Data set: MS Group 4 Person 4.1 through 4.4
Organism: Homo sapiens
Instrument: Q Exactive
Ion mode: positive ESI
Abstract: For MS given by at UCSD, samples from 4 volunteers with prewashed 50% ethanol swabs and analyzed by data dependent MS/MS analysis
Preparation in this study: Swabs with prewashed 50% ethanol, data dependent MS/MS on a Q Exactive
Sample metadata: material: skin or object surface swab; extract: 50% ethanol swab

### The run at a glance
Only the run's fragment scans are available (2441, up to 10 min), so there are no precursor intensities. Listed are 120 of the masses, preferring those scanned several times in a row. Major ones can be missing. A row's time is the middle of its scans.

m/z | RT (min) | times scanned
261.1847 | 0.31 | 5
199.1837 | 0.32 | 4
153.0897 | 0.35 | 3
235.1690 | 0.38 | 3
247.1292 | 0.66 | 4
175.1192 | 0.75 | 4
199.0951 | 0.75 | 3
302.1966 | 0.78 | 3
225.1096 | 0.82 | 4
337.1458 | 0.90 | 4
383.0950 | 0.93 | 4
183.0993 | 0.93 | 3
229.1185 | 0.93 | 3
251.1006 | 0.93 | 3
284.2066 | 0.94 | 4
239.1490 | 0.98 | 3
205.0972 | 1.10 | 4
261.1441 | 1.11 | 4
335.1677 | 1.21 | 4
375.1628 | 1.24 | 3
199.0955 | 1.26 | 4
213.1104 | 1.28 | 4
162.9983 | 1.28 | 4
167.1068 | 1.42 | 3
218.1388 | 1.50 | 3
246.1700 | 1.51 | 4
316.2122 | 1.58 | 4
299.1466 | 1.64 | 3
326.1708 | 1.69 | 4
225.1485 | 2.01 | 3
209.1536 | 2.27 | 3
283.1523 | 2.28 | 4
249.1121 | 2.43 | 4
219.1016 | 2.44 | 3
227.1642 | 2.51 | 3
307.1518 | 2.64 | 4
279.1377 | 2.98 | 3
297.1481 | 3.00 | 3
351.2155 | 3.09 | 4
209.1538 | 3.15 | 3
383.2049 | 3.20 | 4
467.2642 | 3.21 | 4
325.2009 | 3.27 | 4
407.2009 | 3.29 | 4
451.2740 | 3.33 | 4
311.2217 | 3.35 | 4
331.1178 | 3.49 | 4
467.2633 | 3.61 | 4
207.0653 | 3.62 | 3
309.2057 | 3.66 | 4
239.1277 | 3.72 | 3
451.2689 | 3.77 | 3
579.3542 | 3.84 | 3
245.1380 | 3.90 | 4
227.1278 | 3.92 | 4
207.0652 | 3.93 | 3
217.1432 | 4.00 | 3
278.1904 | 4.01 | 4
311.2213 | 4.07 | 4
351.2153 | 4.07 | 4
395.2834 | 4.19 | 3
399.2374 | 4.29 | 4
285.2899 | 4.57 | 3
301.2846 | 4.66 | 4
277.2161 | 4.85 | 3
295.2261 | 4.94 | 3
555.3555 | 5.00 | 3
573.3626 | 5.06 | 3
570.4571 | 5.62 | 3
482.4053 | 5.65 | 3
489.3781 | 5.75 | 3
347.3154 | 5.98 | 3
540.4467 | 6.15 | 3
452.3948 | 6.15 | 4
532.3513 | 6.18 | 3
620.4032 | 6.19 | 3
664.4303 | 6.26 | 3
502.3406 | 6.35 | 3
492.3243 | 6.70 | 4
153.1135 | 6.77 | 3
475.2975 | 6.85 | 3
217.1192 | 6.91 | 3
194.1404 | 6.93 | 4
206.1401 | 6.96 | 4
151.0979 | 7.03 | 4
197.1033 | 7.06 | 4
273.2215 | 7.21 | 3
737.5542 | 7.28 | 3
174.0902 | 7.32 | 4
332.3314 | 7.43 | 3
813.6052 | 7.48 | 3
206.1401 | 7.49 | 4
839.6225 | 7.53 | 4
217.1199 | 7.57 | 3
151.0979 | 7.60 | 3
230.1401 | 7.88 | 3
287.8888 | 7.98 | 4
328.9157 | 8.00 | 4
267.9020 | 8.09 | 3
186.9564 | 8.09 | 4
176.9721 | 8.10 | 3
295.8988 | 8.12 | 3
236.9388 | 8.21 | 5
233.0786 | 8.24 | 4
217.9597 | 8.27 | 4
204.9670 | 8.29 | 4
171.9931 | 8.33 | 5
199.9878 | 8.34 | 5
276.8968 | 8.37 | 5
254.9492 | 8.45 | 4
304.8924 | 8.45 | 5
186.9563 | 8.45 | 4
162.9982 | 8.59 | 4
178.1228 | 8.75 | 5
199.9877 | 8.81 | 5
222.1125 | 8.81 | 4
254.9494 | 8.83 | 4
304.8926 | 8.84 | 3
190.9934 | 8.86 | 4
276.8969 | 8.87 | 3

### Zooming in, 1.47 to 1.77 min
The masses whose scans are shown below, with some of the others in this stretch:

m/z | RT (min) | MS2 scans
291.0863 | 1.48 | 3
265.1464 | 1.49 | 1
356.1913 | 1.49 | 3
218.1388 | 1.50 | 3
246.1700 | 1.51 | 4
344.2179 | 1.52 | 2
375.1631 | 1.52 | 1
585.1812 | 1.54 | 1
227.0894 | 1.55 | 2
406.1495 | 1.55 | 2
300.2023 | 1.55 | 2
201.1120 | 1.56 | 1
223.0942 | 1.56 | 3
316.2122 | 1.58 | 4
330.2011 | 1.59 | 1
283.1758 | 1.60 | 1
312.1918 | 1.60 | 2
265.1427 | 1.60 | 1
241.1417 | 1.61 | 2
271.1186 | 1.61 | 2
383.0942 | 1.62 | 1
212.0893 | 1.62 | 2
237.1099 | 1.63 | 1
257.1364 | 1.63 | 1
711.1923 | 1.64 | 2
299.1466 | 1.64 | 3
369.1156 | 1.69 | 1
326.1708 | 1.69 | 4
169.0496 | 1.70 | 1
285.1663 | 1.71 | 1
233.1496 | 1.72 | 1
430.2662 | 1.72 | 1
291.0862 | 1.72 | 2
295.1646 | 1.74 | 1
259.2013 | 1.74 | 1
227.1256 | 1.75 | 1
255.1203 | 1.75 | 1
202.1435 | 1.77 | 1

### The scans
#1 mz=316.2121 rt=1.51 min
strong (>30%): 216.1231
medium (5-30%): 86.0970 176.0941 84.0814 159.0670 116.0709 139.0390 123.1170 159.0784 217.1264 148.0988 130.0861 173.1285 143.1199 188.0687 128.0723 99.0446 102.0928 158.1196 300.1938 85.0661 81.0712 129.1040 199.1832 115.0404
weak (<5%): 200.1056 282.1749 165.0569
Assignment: By mass alone: 123.1170 C9H15+, 116.0709 C5H10NO2+, 99.0446 C5H7O2+, 86.0970 C5H12N+, 84.0814 C5H10N+. Commonly read as 86.0970 (leucine or isoleucine immonium), 84.0814 (lysine or pipecolate immonium), though other structures fit. Tentative formulas, best first: C16H30NO5+ 0.29. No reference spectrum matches.

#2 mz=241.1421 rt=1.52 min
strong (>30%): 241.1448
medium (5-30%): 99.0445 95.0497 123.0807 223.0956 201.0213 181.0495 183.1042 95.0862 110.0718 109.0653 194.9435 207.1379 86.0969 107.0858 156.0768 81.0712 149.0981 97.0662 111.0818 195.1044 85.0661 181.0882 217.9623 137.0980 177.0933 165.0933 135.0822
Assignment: By mass alone: 156.0768 C6H10N3O2+, 123.0807 C8H11O+, 109.0653 C7H9O+, 107.0858 C8H11+, 99.0445 C5H7O2+, 95.0497 C6H7O+, 86.0969 C5H12N+. Commonly read as 86.0969 (leucine or isoleucine immonium), though other structures fit. No formula scored well. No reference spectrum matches.

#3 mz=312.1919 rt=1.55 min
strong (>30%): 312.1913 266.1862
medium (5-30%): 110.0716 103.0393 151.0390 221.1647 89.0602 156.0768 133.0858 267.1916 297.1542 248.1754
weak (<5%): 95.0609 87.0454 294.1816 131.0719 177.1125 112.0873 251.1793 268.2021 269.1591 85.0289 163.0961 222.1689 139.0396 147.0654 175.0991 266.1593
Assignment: The ion is C15H26N3O4+. Class: Carboxylic acids and derivatives.
Assigned peaks: 85.0289: C4H5O2+; 95.0609: C5H7N2+; 103.0393: C4H7O3+; 110.0716: C5H8N3+; 112.0873: C5H10N3+; 139.0396: C7H7O3+ loss of C8H19N3O; 147.0654: C6H11O4+ loss of C9H15N3; 151.0390: C8H7O3+ loss of C7H19N3O; 156.0768: C6H10N3O2+ loss of C9H16O2; 163.0961: C7H15O4+ loss of C8H11N3; 221.1647: C13H21N2O+ loss of C2H5NO3; 248.1754: C14H22N3O+ loss of CH2O2 + H2O; 266.1862: C14H24N3O2+ loss of CH2O2; 268.2021: C14H26N3O2+ loss of CO2; 294.1816: C15H24N3O3+ loss of H2O; 312.1913: C15H26N3O4+ (precursor)

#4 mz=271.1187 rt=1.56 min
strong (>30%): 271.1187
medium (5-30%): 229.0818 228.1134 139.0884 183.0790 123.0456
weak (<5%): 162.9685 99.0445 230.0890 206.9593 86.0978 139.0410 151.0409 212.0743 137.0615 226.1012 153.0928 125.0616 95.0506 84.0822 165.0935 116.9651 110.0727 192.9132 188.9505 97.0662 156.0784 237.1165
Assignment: Mass differences fit HNCO to 228.1134, C6H10O4 to 125.0616. By mass alone: 99.0445 C5H7O2+. No formula scored well. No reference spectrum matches.

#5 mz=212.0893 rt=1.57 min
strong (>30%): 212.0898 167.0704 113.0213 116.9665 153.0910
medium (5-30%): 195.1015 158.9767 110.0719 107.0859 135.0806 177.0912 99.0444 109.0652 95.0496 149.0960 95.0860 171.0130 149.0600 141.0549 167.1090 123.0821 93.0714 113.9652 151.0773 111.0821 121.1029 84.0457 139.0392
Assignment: Best ion formula, uncertain: C8H15NNaO4+.

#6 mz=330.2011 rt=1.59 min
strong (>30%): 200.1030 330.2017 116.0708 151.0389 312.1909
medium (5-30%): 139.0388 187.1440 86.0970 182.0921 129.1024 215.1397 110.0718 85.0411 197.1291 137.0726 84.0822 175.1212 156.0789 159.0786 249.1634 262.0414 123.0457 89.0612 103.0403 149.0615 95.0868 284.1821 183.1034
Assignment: Best ion formula, uncertain: C15H28N3O5+. This ion alone may not settle the call.
Assigned peaks: 86.0970: C5H12N+; 110.0718: C5H8N3+; 116.0708: C5H10NO2+; 129.1024: C6H13N2O+; 139.0388: C7H7O3+ loss of C8H21N3O2; 151.0389: C8H7O3+; 159.0786: C9H9N3+•; 182.0921: C8H12N3O2+ loss of C7H16O3; 187.1440: C9H19N2O2+ loss of C6H9NO3; 197.1291: C10H17N2O2+ loss of C5H11NO3; 200.1030: C8H14N3O3+ loss of C7H14O2; 215.1397: C10H19N2O3+ loss of C5H9NO2; 312.1909: C15H26N3O4+ loss of H2O; 330.2017: C15H28N3O5+ (precursor)

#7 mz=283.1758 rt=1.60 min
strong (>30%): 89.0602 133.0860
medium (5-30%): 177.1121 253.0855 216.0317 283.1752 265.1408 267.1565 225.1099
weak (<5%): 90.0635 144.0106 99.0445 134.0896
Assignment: [M+H]+ of C12H26O7; probably Hexaethylene glycol, OCCOCCOCCOCCOCCOCCO or a near isomer.
Ranked candidates for C12H26O7 [M+H]+: 0.44 Hexaethylene glycol, OCCOCCOCCOCCOCCOCCO; 0.56 other
Assigned peaks: 89.0602: C4H9O2+ loss of C8H18O5; 99.0445: C5H7O2+; 133.0860: C6H13O3+ loss of C6H14O4; 177.1121: C8H17O4+ loss of C4H10O3; 283.1752: C12H27O7+ (precursor)

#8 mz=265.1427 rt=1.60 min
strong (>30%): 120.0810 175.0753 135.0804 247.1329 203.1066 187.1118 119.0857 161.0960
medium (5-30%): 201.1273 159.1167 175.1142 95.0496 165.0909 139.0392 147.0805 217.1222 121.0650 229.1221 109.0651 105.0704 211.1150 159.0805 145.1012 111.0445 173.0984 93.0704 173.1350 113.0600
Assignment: Mass differences fit H2O to 247.1329, 2 H2O to 229.1221, CH2O2 + H2O to 201.1273, C6H10O4 to 119.0857. By mass alone: 159.1167 C12H15+, 145.1012 C11H13+, 139.0392 C7H7O3+, 121.0650 C8H9O+, 120.0810 C8H10N+, 119.0857 C9H11+, 113.0600 C6H9O2+, 111.0445 C6H7O2+, 109.0651 C7H9O+, 105.0704 C8H9+, 95.0496 C6H7O+, 93.0704 C7H9+. Commonly read as 120.0810 (phenylalanine immonium), though other structures fit. No formula scored well. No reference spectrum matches.

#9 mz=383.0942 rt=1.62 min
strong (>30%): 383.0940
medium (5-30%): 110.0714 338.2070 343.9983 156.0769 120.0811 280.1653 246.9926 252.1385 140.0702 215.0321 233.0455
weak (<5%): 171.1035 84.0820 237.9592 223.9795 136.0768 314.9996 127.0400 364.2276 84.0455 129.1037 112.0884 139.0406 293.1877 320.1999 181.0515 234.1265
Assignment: By mass alone: 156.0769 C6H10N3O2+, 127.0400 C6H7O3+, 120.0811 C8H10N+, 110.0714 C5H8N3+. Commonly read as 120.0811 (phenylalanine immonium), 110.0714 (histidine immonium), though other structures fit. No formula scored well. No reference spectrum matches.

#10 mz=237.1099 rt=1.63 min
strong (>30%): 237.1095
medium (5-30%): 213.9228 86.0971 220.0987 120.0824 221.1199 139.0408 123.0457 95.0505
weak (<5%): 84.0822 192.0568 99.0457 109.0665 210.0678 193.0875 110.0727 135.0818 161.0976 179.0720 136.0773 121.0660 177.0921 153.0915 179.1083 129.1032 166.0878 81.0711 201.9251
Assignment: By mass alone: 129.1032 C6H13N2O+, 86.0971 C5H12N+. Commonly read as 86.0971 (leucine or isoleucine immonium), though other structures fit. No formula scored well. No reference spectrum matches.

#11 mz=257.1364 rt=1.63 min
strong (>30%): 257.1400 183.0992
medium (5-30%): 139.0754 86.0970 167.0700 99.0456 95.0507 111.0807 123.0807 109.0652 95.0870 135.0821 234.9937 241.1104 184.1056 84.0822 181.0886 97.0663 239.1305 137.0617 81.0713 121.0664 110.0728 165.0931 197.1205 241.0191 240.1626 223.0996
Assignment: By mass alone: 86.0970 C5H12N+. Commonly read as 86.0970 (leucine or isoleucine immonium), though other structures fit. No formula scored well. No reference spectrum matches.

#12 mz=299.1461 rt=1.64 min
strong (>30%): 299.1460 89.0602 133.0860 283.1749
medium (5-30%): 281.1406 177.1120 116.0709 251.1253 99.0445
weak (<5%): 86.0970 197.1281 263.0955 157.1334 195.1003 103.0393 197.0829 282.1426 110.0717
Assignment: By mass alone: 116.0709 C5H10NO2+, 99.0445 C5H7O2+, 89.0602 C4H9O2+, 86.0970 C5H12N+. Commonly read as 89.0602 (polyethylene glycol unit), though other structures fit. No formula scored well. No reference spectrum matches.

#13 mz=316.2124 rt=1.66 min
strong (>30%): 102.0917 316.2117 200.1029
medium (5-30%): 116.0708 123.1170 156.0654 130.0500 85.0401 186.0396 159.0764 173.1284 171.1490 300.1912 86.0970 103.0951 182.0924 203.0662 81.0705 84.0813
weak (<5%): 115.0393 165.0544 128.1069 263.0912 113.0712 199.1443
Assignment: C16H30NO5+; most likely C16H29NO5 as [M+H]+. No structure assigned.
Ranked candidates for C16H29NO5 [M+H]+: 0.13 COC(=O)CCC(=O)OCCN1C(C)(C)CC(O)CC1(C)C; 0.87 other
Assigned peaks: 81.0705: C6H9+; 84.0813: C5H10N+; 86.0970: C5H12N+; 102.0917: C5H12NO+; 115.0393: C5H7O3+; 116.0708: C5H10NO2+; 123.1170: C9H15+ loss of C7H15NO5; 128.1069: C7H14NO+ loss of C9H16O4; 130.0500: C5H8NO3+ loss of C11H22O2; 156.0654: C7H10NO3+ loss of C9H20O2; 165.0544: C9H9O3+; 316.2117: C16H30NO5+ (precursor)

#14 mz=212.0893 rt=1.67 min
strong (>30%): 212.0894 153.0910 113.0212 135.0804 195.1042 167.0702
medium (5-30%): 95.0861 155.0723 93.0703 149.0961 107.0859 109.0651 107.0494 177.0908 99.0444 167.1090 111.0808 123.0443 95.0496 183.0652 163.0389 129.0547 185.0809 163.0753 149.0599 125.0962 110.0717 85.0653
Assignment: Best ion formula, uncertain: C8H15NNaO4+.

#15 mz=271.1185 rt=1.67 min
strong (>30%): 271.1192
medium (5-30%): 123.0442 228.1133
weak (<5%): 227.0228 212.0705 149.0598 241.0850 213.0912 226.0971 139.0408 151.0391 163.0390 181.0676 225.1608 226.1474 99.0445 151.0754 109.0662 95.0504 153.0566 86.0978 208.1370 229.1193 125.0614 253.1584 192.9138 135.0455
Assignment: Mass differences fit HNCO to 228.1133. Tentative formulas, best first: C14H15N4O2+ 0.65. If right, neutral C14H14N4O2, [M+H]+. If C14H15N4O2+: assigned ions: 228.1133 C13H14N3O+, 226.0971 C13H12N3O+, 212.0705 C13H10NO2+, 151.0754 C9H11O2+, 149.0598 C9H9O2+, 123.0442 C7H7O2+, 99.0445 C5H7O2+. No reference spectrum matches.

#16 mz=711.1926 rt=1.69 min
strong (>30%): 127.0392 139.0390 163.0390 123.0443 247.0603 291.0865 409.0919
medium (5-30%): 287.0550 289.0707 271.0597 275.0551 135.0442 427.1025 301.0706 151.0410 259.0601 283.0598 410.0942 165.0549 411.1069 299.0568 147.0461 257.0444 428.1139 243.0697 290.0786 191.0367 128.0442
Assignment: C35H35O16+; most likely C35H34O16 as [M+H]+. No structure assigned.
Ranked candidates for C35H34O16 [M+H]+: 0.16 Oc1cc(O)c2c(c1)OC(c1ccc(O)c(O)c1)C(OC1OCC(O)C(O)C1O)C2c1c(O)cc(O)c2c1OC(c1ccc(O)c(O)c1)C(O)C2 (in silico); 0.06 Oc1cc(O)c2c(c1)OC(c1ccc(O)c(O)c1)C(O)C2c1c(OC2OCC(O)C(O)C2O)cc(O)c2c1OC(c1ccc(O)c(O)c1)C(O)C2; 0.78 other
Assigned peaks: 123.0443: C7H7O2+; 127.0392: C6H7O3+; 135.0442: C8H7O2+; 139.0390: C7H7O3+; 163.0390: C9H7O3+; 165.0549: C9H9O3+; 247.0603: C13H11O5+; 257.0444: C14H9O5+; 259.0601: C14H11O5+; 271.0597: C15H11O5+; 275.0551: C14H11O6+; 283.0598: C16H11O5+; 287.0550: C15H11O6+; 289.0707: C15H13O6+; 291.0865: C15H15O6+; 299.0568: C16H11O6+; 301.0706: C16H13O6+; 409.0919: C22H17O8+; 411.1069: C22H19O8+; 427.1025: C22H19O9+

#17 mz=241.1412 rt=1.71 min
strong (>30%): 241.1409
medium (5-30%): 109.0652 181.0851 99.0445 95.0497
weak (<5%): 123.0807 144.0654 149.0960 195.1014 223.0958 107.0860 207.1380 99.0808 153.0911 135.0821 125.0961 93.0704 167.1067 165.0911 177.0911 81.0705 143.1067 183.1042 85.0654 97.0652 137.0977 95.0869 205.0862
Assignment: By mass alone: 99.0808 C6H11O+, 85.0654 C5H9O+. No formula scored well. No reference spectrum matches.

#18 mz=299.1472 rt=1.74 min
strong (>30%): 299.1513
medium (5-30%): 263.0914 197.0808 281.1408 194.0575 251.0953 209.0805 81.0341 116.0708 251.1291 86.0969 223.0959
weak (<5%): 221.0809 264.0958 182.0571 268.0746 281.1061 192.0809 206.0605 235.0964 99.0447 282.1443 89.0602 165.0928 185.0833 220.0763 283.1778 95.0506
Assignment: By mass alone: 116.0708 C5H10NO2+, 99.0447 C5H7O2+, 89.0602 C4H9O2+, 86.0969 C5H12N+, 81.0341 C5H5O+. Commonly read as 89.0602 (polyethylene glycol unit), 86.0969 (leucine or isoleucine immonium), though other structures fit. No formula scored well. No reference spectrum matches.

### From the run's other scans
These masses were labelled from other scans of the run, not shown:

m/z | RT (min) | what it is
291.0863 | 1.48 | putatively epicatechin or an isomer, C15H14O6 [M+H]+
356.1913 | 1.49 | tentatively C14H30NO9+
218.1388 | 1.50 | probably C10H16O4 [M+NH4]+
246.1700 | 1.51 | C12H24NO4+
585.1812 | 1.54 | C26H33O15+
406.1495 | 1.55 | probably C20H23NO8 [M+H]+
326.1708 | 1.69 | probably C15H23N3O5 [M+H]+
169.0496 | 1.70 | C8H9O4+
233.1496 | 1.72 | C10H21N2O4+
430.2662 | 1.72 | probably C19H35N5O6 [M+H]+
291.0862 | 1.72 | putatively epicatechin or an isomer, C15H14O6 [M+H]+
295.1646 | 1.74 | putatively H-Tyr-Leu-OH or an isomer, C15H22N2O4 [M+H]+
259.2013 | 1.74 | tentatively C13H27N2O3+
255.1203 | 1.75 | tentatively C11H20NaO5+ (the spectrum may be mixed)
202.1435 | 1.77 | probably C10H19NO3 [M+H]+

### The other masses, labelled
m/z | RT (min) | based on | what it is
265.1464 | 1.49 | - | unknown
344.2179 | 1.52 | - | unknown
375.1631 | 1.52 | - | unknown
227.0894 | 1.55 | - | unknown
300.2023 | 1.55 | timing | probably [M+NH4]+ of the molecule that gives 283.1758 (likely Hexaethylene glycol or an isomer), usually a lab contaminant
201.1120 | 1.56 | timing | probably [M+H]+ of the molecule that gives 218.1388 (C10H16O4)
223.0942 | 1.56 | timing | probably [M+Na]+ of the molecule that gives 218.1388 (C10H16O4)
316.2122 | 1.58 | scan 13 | probably C16H29NO5 [M+H]+
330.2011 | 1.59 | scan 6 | tentatively C15H28N3O5+
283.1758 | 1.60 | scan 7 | likely Hexaethylene glycol or an isomer, C12H26O7 [M+H]+, usually a lab contaminant
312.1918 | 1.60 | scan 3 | C15H26N3O4+
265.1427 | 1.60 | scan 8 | unknown
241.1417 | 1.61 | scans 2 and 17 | unknown
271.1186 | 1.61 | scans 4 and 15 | unknown
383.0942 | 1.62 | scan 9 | unknown
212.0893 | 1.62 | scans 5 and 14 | tentatively C8H15NNaO4+
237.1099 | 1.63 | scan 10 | unknown
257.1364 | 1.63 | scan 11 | unknown
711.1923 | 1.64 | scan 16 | probably C35H34O16 [M+H]+
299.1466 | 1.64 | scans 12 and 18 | unknown
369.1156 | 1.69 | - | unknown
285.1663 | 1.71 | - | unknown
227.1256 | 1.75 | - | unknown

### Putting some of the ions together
- At 1.50 min, 3 masses probably come from one molecule, C10H16O4: 218.1388 [M+NH4]+, 201.1120 [M+H]+ and 223.0942 [M+Na]+.
- At 1.60 min, 2 masses probably come from one molecule, likely Hexaethylene glycol or an isomer (C12H26O7), usually a lab contaminant: 283.1758 [M+H]+ and 300.2023 [M+NH4]+.